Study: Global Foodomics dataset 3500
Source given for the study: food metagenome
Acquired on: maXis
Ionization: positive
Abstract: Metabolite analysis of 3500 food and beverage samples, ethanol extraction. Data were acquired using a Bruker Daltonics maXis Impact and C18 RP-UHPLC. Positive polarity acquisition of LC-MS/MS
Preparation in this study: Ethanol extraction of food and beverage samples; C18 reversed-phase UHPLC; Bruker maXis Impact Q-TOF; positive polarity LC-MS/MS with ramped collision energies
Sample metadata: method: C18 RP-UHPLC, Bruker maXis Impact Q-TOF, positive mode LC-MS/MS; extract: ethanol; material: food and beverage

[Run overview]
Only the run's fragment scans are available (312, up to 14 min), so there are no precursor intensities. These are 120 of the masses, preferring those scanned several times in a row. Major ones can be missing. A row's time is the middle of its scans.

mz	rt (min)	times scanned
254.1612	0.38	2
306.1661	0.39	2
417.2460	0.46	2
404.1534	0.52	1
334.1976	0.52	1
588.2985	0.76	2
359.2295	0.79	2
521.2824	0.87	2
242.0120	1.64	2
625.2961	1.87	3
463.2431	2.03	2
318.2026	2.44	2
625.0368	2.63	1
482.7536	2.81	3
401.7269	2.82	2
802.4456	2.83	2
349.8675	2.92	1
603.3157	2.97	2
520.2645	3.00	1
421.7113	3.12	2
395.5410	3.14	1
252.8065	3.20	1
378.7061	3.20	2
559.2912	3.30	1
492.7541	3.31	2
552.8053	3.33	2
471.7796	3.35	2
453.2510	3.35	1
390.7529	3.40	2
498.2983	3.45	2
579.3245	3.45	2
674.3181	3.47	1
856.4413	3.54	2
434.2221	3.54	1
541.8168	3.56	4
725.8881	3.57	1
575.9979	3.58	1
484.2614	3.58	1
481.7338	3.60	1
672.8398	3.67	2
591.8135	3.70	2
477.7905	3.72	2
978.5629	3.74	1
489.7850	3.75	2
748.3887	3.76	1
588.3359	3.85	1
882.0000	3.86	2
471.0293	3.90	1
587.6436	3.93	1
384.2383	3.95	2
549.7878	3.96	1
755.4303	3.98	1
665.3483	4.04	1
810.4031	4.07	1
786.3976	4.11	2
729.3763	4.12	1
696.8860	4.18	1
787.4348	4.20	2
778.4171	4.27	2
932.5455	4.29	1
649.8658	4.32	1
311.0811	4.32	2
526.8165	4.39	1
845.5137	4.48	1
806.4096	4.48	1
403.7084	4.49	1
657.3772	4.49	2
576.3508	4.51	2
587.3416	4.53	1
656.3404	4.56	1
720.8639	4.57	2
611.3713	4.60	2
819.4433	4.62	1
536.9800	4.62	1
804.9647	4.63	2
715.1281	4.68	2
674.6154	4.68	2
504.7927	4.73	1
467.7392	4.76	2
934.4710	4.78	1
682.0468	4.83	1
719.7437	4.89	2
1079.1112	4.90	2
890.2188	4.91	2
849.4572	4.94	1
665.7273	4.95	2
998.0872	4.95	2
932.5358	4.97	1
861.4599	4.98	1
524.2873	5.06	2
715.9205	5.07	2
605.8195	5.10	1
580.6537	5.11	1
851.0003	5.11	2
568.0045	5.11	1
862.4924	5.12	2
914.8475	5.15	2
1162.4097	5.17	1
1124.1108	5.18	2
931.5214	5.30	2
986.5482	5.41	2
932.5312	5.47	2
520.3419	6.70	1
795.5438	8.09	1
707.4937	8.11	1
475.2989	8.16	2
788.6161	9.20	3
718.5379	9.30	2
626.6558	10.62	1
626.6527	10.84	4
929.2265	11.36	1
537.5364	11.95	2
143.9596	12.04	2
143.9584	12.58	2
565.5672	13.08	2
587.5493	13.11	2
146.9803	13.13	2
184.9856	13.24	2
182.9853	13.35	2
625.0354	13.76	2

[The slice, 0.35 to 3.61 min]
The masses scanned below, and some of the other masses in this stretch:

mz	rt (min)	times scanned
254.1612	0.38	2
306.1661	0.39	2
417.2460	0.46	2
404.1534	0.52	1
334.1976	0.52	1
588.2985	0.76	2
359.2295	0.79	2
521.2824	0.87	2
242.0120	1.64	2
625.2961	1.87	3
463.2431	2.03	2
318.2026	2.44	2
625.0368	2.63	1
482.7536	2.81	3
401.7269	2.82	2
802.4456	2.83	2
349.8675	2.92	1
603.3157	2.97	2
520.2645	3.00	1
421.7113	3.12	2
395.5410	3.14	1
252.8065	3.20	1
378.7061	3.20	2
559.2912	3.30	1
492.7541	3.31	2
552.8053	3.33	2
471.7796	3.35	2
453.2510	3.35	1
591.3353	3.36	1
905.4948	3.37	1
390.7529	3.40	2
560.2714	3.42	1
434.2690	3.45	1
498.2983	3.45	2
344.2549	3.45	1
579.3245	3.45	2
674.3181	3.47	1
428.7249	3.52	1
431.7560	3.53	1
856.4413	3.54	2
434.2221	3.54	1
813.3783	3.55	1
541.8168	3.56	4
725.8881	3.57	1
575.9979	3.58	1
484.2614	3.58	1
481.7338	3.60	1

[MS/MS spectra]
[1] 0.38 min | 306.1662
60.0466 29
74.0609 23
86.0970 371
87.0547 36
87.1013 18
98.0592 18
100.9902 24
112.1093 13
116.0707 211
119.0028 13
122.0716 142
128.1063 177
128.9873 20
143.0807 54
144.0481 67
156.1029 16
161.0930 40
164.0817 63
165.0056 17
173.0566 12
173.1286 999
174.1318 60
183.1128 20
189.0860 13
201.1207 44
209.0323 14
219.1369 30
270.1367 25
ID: Ion C12H24N3O6+, likely [M+H]+ of C12H23N3O6; structure open.
Structure candidates for C12H23N3O6 [M+H]+, most likely first:
Ser-Leu-Ser, CC(C)CC(NC(=O)C(N)CO)C(=O)NC(CO)C(=O)O, p=18%
Leu-Ser-Ser, CC(C)CC(N)C(=O)NC(CO)C(=O)NC(CO)C(=O)O, p=3%
none of these, p=79%
Peaks:
86.0970: C5H12N+
116.0707: C5H10NO2+ loss of C7H14N2O4
122.0716: C6H8N3+
128.1063: C7H14NO+ loss of C5H10N2O5
143.0807: C6H11N2O2+ loss of C6H13NO4
161.0930: C6H13N2O3+ loss of C6H11NO3
164.0817: C8H10N3O+
173.1286: C8H17N2O2+ loss of C4H7NO4

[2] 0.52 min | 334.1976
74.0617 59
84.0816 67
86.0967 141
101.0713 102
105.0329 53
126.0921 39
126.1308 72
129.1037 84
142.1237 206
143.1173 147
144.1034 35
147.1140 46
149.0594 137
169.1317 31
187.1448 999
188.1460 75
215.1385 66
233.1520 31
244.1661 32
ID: Ion C14H28N3O6+, likely [M+H]+ of C14H27N3O6; structure open.
Peaks:
84.0816: C5H10N+
86.0967: C5H12N+
101.0713: C4H9N2O+
105.0329: C7H5O+
142.1237: C8H16NO+ loss of C6H12N2O5
143.1173: C7H15N2O+ loss of C7H13NO5
149.0594: C9H9O2+
187.1448: C9H19N2O2+ loss of C5H9NO4
215.1385: C10H19N2O3+ loss of C4H9NO3

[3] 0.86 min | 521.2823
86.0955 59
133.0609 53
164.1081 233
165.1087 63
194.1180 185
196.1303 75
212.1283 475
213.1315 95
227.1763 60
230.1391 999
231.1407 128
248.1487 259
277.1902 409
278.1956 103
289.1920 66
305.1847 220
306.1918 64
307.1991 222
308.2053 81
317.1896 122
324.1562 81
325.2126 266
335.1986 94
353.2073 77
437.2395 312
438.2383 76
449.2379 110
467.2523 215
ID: Ion C22H41N4O10+, likely [M+H]+ of C22H40N4O10; structure open.
Peaks:
86.0955: C5H12N+
133.0609: C4H9N2O3+
194.1180: C11H16NO2+
196.1303: C6H18N3O4+
212.1283: C11H18NO3+
227.1763: C12H23N2O2+
230.1391: C11H20NO4+
248.1487: C11H22NO5+
277.1902: C16H25N2O2+
306.1918: C14H28NO6+
325.2126: C17H29N2O4+ loss of C5H12N2O6
353.2073: C18H29N2O5+ loss of C4H12N2O5
467.2523: C22H35N4O7+ loss of 3 H2O

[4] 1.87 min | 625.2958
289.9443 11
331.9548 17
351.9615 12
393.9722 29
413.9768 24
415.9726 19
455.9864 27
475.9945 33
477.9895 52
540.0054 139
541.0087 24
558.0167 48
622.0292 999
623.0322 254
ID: Tentative composition C29H42N6NaO8+. The call may need more than this one scan. Some main peaks are unassigned, so the spectrum may be mixed.

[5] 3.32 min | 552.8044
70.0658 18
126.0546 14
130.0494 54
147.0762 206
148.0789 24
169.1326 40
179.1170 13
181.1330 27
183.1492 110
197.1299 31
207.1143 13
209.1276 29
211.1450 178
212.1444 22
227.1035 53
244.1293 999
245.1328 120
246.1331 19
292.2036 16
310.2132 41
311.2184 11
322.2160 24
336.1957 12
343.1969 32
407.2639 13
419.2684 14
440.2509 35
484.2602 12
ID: By mass alone: 147.0762 C5H11N2O3+, 130.0494 C5H8NO3+. No formula scored well. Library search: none.

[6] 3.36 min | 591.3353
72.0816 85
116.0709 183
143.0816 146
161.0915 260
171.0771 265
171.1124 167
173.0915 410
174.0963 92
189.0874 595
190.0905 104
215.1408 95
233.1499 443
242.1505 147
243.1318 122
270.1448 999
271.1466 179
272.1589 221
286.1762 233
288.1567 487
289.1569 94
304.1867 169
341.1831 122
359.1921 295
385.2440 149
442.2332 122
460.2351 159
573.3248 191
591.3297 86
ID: Ion C25H47N6O10+, likely [M+H]+ of C25H46N6O10; structure open.
Peaks:
72.0816: C4H10N+
116.0709: C5H10NO2+
143.0816: C6H11N2O2+
161.0915: C6H13N2O3+
171.0771: C7H11N2O3+
171.1124: C8H15N2O2+
173.0915: C7H13N2O3+
242.1505: C11H20N3O3+
243.1318: C9H17N5O3+•
270.1448: C12H20N3O4+
272.1589: C10H20N6O3+•
286.1762: C13H24N3O4+
304.1867: C13H26N3O5+
341.1831: C15H25N4O5+
442.2332: C24H32N3O5+
573.3248: C25H45N6O9+ loss of H2O
591.3297: precursor

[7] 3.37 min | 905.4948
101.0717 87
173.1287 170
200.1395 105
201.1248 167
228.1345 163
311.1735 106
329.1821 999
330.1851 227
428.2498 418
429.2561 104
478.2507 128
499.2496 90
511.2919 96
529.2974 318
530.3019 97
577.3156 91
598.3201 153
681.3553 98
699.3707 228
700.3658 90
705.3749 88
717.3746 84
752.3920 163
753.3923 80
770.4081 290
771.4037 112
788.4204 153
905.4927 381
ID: Ion C38H69N10O15+, likely [M+H]+ of C38H68N10O15; structure open.
Structure candidates for C38H68N10O15 [M+H]+, most likely first:
CC(NC(=O)C(NC(=O)C(CO)NC(=O)C(NC(=O)C(NC(=O)C(CCC(N)=O)NC(=O)C(NC(=O)C(N)C(C)O)C(C)C)C(C)C)C(C)O)C(C)O)C(=O)NC(C(=O)O)C(C)C, p=10%
CC(C)CC(NC(=O)C(N)CO)C(=O)NC(CCC(N)=O)C(=O)NC(C(=O)NC(C(=O)NC(CO)C(=O)NC(C(=O)NC(C)C(=O)NC(C(=O)O)C(C)C)C(C)O)C(C)O)C(C)C (in silico), p=4%
none of these, p=86%
Peaks:
101.0717: C4H9N2O+
173.1287: C8H17N2O2+
200.1395: C9H18N3O2+
228.1345: C10H18N3O3+
752.3920: C32H58N5O15+ loss of C6H11N5
905.4927: precursor

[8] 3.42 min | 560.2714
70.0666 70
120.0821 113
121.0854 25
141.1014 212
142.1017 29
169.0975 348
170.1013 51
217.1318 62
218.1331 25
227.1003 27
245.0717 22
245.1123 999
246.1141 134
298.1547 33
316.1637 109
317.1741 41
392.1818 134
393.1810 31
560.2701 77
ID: Likely CC(N)C(=O)N1CCCC1C(=O)NC(Cc1ccccc1)C(=O)N1CCCC1C(=O)NC(CCC(=O)O)C(=O)O or a close isomer (C27H37N5O8, [M+H]+). Likely class: Polypeptides.
Peaks:
141.1014: C7H13N2O+
169.0975: C8H13N2O2+
245.1123: C10H17N2O5+
317.1741: C19H25O4+
392.1818: C19H26N3O6+ loss of C8H12N2O2
560.2701: precursor

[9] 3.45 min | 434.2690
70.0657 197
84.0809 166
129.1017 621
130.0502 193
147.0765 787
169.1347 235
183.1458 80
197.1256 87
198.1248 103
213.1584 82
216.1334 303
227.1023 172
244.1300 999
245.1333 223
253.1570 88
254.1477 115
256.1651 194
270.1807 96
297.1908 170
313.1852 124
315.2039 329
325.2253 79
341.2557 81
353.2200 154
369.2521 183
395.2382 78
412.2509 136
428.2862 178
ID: By mass alone: 147.0765 C5H11N2O3+, 130.0502 C5H8NO3+, 84.0809 C5H10N+, 70.0657 C4H8N+. Possible markers: 84.0809 (lysine or pipecolate immonium), 70.0657 (proline immonium). No formula scored well. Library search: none.

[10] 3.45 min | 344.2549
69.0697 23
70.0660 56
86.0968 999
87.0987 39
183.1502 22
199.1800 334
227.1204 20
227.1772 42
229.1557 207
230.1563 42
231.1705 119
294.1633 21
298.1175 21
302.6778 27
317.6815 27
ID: Ion C17H34N3O4+, likely [M+H]+ of C17H33N3O4; structure open.
Structure candidates for C17H33N3O4 [M+H]+, most likely first:
Ile-Ile-Val, CCC(C)C(N)C(=O)NC(C(=O)NC(C(=O)O)C(C)C)C(C)CC, p=18%
Leu-Ile-Val, CCC(C)C(NC(=O)C(N)CC(C)C)C(=O)NC(C(=O)O)C(C)C, p=7%
Ile-Leu-Val, CCC(C)C(N)C(=O)NC(CC(C)C)C(=O)NC(C(=O)O)C(C)C, p=7%
Leu-Leu-Val, CC(C)CC(N)C(=O)NC(CC(C)C)C(=O)NC(C(=O)O)C(C)C, p=5%
none of these, p=63%
Peaks:
70.0660: C4H8N+
86.0968: C5H12N+
199.1800: C11H23N2O+ loss of C6H11NO3
229.1557: C11H21N2O3+ loss of C6H13NO
231.1705: C11H23N2O3+ loss of C6H11NO

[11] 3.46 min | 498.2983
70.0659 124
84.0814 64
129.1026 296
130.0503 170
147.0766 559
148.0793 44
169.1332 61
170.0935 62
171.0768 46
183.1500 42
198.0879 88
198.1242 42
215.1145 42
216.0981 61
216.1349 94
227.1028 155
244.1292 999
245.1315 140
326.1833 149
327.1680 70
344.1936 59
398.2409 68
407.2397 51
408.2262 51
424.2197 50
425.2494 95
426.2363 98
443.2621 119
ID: By mass alone: 147.0766 C5H11N2O3+, 130.0503 C5H8NO3+, 129.1026 C6H13N2O+, 84.0814 C5H10N+, 70.0659 C4H8N+. No formula scored well. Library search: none.

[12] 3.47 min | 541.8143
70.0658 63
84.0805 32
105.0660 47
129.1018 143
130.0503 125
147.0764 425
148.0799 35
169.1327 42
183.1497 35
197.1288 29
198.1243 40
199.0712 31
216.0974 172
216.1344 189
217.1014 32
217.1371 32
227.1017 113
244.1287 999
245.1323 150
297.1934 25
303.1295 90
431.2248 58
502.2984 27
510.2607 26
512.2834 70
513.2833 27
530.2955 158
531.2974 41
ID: By mass alone: 147.0764 C5H11N2O3+, 130.0503 C5H8NO3+, 70.0658 C4H8N+. No formula scored well. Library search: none.

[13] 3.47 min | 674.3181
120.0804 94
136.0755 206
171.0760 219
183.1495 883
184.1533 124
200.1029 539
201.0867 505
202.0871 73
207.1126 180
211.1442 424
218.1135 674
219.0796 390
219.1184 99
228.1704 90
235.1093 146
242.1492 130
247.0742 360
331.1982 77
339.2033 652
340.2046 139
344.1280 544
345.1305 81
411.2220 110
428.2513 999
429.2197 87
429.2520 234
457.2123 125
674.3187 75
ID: By mass alone: 171.0760 C7H11N2O3+, 120.0804 C8H10N+. No formula scored well. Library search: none.

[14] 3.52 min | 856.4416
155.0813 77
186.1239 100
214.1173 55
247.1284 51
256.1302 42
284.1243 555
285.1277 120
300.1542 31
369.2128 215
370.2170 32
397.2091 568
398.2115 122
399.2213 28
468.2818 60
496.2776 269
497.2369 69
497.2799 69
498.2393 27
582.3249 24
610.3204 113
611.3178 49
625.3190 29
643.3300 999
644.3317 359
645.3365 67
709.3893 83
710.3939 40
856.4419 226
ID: Ion C37H62N9O14+, likely [M+H]+ of C37H61N9O14; structure open.
Structure candidates for C37H61N9O14 [M+H]+, most likely first:
CCC(C)C(NC(=O)C(CCC(=O)O)NC(=O)CNC(=O)C1CCCN1C(=O)C(NC(=O)C(N)CC(N)=O)C(C)C)C(=O)NC(C(=O)NC(CCC(=O)O)C(=O)O)C(C)C (in silico), p=7%
CC(C)CC(NC(=O)C(CCC(=O)O)NC(=O)CNC(=O)C1CCCN1C(=O)C(NC(=O)C(N)CC(N)=O)C(C)C)C(=O)NC(C(=O)NC(CCC(=O)O)C(=O)O)C(C)C (in silico), p=4%
none of these, p=89%
Peaks:
155.0813: C7H11N2O2+
186.1239: C8H16N3O2+
247.1284: C10H19N2O5+
856.4419: precursor

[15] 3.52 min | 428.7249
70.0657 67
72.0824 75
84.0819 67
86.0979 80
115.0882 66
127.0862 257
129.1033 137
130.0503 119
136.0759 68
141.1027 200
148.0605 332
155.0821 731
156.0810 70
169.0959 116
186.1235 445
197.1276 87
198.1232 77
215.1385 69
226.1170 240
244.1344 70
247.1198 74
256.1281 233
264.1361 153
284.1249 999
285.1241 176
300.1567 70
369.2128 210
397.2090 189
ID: By mass alone: 156.0810 C11H10N+, 141.1027 C7H13N2O+, 130.0503 C5H8NO3+, 70.0657 C4H8N+. No formula scored well. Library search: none.

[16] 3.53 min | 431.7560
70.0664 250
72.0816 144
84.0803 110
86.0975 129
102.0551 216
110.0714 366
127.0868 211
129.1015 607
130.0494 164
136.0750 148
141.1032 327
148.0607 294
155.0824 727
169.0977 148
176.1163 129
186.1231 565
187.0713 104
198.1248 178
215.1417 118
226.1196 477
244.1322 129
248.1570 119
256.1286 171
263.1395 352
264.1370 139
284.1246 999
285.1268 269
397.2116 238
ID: By mass alone: 141.1032 C7H13N2O+, 130.0494 C5H8NO3+, 102.0551 C4H8NO2+, 84.0803 C5H10N+, 72.0816 C4H10N+. No formula scored well. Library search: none.

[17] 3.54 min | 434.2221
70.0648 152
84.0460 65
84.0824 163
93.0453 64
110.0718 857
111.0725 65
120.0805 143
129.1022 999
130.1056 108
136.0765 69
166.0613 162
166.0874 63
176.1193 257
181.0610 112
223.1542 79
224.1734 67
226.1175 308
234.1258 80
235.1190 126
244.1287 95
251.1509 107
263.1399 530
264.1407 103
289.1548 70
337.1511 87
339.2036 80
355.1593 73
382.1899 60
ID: By mass alone: 136.0765 C8H10NO+, 120.0805 C8H10N+, 70.0648 C4H8N+. Possible markers: 70.0648 (proline immonium). No formula scored well. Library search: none.

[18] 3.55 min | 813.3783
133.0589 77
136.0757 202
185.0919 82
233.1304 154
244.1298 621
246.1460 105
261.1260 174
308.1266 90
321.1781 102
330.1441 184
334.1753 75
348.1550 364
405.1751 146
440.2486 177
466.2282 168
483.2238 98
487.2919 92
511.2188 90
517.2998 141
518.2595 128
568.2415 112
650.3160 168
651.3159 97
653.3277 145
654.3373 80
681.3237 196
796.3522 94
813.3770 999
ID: Ion C38H53N8O12+, likely [M+H]+ of C38H52N8O12; structure open. Likely class: Polypeptides.
Structure candidates for C38H52N8O12 [M+H]+, most likely first:
CC(C)CC(NC(=O)CNC(=O)C(Cc1ccc(O)cc1)NC(=O)C(CO)NC(=O)C1CCCN1C(=O)C(N)Cc1ccc(O)cc1)C(=O)NC(CC(N)=O)C(=O)O, p=41%
none of these, p=59%
Peaks:
136.0757: C8H10NO+
185.0919: C8H13N2O3+
330.1441: C17H20N3O4+
334.1753: C17H24N3O4+
796.3522: C38H50N7O12+ loss of NH3
813.3770: precursor

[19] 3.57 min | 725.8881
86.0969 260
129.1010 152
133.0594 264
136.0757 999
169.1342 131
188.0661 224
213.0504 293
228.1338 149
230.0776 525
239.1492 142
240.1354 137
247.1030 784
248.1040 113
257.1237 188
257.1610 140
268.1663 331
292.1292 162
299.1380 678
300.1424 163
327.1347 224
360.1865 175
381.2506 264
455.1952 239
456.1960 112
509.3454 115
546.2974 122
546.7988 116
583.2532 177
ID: By mass alone: 169.1342 C9H17N2O+, 86.0969 C5H12N+. Possible markers: 86.0969 (leucine or isoleucine immonium). No formula scored well. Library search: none.

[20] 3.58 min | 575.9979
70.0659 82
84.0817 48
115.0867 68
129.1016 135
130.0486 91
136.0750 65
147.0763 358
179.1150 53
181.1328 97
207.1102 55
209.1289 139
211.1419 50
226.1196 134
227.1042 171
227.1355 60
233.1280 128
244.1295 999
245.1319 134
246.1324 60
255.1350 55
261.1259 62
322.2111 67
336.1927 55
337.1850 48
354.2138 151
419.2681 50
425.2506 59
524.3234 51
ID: By mass alone: 147.0763 C5H11N2O3+, 115.0867 C5H11N2O+, 70.0659 C4H8N+. No formula scored well. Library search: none.

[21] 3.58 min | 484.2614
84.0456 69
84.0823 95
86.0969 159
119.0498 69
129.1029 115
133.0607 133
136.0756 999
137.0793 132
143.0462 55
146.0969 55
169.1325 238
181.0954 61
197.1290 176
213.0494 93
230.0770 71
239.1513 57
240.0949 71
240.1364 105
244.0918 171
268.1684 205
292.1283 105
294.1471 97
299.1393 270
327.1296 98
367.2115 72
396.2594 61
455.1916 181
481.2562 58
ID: By mass alone: 146.0969 C10H12N+, 129.1029 C6H13N2O+, 86.0969 C5H12N+. Possible markers: 86.0969 (leucine or isoleucine immonium). No formula scored well. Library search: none.

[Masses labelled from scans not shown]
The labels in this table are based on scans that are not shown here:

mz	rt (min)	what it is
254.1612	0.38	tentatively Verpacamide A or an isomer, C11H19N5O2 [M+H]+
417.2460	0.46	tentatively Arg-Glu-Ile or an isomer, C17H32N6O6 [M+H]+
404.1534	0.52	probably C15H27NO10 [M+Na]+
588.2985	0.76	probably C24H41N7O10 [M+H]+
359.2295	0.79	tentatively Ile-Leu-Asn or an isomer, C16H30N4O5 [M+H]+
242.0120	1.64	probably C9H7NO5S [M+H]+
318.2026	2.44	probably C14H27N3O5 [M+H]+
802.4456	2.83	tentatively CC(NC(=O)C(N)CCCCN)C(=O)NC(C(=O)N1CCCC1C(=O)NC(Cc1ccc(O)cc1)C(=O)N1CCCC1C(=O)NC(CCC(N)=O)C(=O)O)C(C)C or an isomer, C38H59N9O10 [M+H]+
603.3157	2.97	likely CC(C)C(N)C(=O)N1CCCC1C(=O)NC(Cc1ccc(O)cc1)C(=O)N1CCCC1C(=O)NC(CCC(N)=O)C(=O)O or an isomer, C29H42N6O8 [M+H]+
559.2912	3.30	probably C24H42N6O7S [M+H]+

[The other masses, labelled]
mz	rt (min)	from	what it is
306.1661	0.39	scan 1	probably C12H23N3O6 [M+H]+
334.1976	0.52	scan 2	probably C14H27N3O6 [M+H]+
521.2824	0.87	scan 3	probably C22H40N4O10 [M+H]+
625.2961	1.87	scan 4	tentatively C29H42N6NaO8+ (the spectrum may be mixed)
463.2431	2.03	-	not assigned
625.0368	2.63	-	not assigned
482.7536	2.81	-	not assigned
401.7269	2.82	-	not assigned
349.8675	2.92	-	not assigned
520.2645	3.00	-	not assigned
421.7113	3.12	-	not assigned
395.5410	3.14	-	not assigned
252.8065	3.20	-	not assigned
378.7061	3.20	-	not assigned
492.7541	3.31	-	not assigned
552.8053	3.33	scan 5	not assigned
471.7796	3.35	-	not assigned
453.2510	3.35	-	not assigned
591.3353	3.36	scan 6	probably C25H46N6O10 [M+H]+
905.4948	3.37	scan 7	probably C38H68N10O15 [M+H]+
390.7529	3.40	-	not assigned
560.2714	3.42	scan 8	likely CC(N)C(=O)N1CCCC1C(=O)NC(Cc1ccccc1)C(=O)N1CCCC1C(=O)NC(CCC(=O)O)C(=O)O or an isomer, C27H37N5O8 [M+H]+
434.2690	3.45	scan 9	not assigned
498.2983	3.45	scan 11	not assigned
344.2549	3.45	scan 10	probably C17H33N3O4 [M+H]+
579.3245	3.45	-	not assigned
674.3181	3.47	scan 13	not assigned
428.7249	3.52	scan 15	not assigned
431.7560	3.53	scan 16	not assigned
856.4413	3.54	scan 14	probably C37H61N9O14 [M+H]+
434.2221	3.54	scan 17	not assigned
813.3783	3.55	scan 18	probably C38H52N8O12 [M+H]+
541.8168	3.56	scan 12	not assigned
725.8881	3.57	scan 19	not assigned
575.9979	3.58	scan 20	not assigned
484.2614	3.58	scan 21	not assigned
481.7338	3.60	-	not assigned